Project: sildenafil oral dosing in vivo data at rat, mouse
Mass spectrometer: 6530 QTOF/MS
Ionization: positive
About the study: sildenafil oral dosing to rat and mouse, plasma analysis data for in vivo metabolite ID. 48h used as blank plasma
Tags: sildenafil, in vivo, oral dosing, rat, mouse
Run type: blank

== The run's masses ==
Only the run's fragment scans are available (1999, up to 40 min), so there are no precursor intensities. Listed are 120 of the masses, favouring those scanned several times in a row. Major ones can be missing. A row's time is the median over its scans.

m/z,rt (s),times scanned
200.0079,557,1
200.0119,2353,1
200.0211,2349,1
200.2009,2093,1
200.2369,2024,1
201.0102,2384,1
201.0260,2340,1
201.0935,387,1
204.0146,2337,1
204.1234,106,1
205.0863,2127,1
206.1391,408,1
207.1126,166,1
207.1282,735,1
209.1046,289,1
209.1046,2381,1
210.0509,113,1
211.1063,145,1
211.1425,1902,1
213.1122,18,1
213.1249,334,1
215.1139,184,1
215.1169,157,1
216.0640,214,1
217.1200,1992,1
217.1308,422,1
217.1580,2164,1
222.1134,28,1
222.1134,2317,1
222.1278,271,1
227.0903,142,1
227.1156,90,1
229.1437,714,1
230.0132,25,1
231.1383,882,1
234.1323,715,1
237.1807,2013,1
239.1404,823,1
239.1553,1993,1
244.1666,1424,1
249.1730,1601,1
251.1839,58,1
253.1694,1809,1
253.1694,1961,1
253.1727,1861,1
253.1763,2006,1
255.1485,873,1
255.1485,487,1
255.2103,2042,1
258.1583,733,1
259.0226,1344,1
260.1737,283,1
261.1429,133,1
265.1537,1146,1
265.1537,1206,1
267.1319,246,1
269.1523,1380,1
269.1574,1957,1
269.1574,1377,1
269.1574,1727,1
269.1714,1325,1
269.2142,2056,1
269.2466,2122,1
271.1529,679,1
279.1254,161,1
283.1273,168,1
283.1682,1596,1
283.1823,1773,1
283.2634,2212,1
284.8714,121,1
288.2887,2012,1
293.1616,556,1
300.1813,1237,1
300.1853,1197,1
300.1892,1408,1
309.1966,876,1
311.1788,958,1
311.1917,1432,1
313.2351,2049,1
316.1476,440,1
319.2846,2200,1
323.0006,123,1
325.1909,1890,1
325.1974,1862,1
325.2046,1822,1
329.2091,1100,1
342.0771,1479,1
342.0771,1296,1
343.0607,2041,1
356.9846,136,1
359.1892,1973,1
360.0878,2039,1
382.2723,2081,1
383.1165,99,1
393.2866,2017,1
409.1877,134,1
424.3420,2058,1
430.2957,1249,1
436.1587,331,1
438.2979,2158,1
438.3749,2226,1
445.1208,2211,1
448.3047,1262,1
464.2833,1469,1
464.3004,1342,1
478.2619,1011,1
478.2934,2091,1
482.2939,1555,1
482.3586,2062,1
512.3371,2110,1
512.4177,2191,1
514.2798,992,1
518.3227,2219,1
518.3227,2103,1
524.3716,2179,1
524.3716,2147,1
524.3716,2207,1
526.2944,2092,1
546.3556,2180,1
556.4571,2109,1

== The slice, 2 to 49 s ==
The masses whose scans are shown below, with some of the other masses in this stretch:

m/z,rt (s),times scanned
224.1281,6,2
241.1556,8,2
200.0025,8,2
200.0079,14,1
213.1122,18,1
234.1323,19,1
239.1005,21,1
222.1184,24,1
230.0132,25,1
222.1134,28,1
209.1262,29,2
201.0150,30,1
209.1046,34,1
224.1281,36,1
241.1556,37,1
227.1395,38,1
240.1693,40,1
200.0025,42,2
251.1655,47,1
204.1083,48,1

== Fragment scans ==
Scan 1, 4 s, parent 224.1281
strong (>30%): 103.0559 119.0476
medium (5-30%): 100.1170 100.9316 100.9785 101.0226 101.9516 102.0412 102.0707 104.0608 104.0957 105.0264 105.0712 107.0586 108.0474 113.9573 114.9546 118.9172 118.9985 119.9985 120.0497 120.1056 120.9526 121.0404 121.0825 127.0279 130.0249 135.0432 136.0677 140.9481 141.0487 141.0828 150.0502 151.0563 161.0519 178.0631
Ion formula probably C12H18NO3+. Much of the strong signal is not assigned to this ion.

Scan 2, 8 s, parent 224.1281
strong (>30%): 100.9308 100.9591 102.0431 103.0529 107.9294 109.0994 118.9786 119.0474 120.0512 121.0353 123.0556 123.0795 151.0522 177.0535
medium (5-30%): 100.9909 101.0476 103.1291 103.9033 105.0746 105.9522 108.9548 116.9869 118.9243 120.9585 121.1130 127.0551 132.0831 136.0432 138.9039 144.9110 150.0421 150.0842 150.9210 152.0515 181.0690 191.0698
Ion formula probably C12H18NO3+. Much of the strong signal is not assigned to this ion.

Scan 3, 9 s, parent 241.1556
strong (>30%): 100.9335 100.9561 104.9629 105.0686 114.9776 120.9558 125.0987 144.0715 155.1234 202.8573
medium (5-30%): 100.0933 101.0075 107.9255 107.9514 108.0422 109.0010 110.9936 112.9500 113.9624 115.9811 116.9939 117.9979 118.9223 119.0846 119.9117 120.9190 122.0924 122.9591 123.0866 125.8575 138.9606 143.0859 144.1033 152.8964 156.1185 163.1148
Ion formula probably C12H21N2O3+. This scan alone may not settle the call. Much of the strong signal is not assigned to this ion.

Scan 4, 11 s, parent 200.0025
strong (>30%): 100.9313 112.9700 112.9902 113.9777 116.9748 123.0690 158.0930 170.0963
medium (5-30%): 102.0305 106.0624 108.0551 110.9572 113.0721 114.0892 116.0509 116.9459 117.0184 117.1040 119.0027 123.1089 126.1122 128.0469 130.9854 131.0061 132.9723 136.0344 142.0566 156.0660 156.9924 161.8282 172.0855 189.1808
Not annotated.

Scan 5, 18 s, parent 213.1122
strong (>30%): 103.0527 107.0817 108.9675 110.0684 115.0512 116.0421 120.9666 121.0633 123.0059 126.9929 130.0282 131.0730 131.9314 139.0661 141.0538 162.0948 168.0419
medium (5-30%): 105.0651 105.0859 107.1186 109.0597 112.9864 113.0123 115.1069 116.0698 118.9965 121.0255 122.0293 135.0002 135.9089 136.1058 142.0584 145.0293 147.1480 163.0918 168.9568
Ion formula probably C11H17O4+. Much of the strong signal is not assigned to this ion.

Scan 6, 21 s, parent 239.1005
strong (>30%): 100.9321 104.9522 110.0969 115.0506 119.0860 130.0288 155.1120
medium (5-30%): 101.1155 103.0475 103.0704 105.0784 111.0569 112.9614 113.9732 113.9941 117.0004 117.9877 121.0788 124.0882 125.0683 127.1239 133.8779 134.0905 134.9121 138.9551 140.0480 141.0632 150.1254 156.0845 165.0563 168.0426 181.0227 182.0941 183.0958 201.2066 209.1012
Fragments with one fitting formula: 115.0506 C4H7N2O2+, 110.0969 C7H12N+.

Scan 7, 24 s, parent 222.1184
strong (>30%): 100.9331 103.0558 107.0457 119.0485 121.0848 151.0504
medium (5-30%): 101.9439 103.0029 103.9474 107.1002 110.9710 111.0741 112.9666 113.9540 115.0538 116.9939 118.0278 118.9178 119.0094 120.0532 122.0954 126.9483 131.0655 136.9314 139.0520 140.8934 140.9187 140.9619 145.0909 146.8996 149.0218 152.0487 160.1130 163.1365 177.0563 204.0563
Unassigned.

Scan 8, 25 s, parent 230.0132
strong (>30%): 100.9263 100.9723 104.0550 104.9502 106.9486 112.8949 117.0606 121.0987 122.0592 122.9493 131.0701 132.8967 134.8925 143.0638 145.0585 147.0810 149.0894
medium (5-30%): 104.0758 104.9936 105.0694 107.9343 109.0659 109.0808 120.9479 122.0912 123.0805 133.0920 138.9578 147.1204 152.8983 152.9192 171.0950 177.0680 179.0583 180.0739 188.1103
Not annotated.

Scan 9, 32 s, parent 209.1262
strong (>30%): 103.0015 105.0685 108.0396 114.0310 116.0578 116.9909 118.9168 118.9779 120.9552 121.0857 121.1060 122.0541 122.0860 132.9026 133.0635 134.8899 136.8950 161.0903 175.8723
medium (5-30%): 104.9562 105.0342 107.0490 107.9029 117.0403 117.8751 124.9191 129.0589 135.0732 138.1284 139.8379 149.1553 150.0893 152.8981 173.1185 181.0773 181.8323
The ion at 105.0685 would be the monomer if this is a proton-bound dimer.

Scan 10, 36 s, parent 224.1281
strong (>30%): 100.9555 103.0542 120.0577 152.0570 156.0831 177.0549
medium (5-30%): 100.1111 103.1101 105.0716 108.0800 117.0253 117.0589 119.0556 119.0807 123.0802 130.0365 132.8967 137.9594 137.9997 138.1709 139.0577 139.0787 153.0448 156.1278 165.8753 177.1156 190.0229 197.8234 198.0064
Ion formula probably C12H18NO3+. Much of the strong signal is not assigned to this ion.

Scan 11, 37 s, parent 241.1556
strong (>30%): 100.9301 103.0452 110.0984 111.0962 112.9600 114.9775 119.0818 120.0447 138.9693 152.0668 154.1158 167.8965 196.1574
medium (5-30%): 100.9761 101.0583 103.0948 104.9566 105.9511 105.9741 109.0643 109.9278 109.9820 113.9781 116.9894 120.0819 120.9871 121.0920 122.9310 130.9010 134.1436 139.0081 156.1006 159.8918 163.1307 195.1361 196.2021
Ion formula probably C12H21N2O3+. This scan alone may not settle the call. Much of the strong signal is not assigned to this ion.

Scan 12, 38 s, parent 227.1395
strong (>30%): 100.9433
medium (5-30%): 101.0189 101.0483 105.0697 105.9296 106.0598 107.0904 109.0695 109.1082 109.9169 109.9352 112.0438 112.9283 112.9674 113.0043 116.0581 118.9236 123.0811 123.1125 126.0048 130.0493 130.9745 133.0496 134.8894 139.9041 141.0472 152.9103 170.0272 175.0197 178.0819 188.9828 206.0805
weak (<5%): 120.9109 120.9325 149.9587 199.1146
Fragments with one fitting formula: 130.0493 C5H8NO3+, 105.0697 C8H9+.

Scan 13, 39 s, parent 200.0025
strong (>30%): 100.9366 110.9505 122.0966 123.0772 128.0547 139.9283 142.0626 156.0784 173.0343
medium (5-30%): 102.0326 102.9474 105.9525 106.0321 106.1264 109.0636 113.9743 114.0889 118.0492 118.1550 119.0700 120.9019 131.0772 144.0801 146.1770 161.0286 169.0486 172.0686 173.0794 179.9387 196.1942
No confident match or formula.

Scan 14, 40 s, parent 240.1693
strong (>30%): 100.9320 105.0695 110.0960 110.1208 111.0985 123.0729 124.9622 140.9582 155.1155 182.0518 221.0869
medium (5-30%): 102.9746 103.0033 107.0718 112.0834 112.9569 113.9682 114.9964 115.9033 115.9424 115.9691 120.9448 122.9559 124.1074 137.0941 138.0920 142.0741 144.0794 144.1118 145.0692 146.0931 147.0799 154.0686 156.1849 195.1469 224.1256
Mass differences fit CH3NO to 195.1469. Fragments with one fitting formula: 110.0960 C7H12N+, 105.0695 C8H9+.

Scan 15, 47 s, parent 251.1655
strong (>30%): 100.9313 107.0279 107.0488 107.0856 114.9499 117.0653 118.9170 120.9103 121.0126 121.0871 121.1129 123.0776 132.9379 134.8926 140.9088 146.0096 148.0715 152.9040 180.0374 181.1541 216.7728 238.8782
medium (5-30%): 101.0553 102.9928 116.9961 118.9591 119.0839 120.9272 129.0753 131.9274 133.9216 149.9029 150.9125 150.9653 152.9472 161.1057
Fragments with one fitting formula: 107.0856 C8H11+, 107.0488 C7H7O+.

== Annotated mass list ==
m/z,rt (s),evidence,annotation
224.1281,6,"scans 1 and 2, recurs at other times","tentatively C12H18NO3+ (the spectrum may be mixed) (perhaps background, or a peak's tail)"
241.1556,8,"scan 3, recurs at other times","tentatively C12H21N2O3+ (the spectrum may be mixed) (perhaps background, or a peak's tail)"
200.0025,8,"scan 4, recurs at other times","unassigned (perhaps background, or a peak's tail)"
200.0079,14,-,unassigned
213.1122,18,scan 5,tentatively C11H17O4+ (the spectrum may be mixed)
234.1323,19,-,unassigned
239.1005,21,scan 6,unassigned
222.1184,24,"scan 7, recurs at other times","unassigned (perhaps background, or a peak's tail)"
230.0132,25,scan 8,unassigned
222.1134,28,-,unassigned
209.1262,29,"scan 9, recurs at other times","unassigned (perhaps background, or a peak's tail)"
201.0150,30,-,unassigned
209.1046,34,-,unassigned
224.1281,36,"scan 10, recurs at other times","tentatively C12H18NO3+ (the spectrum may be mixed) (perhaps background, or a peak's tail)"
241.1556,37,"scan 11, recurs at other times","tentatively C12H21N2O3+ (the spectrum may be mixed) (perhaps background, or a peak's tail)"
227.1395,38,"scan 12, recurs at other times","unassigned (perhaps background, or a peak's tail)"
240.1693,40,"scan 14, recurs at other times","unassigned (perhaps background, or a peak's tail)"
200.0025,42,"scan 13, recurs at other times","unassigned (perhaps background, or a peak's tail)"
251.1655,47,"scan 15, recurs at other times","unassigned (perhaps background, or a peak's tail)"
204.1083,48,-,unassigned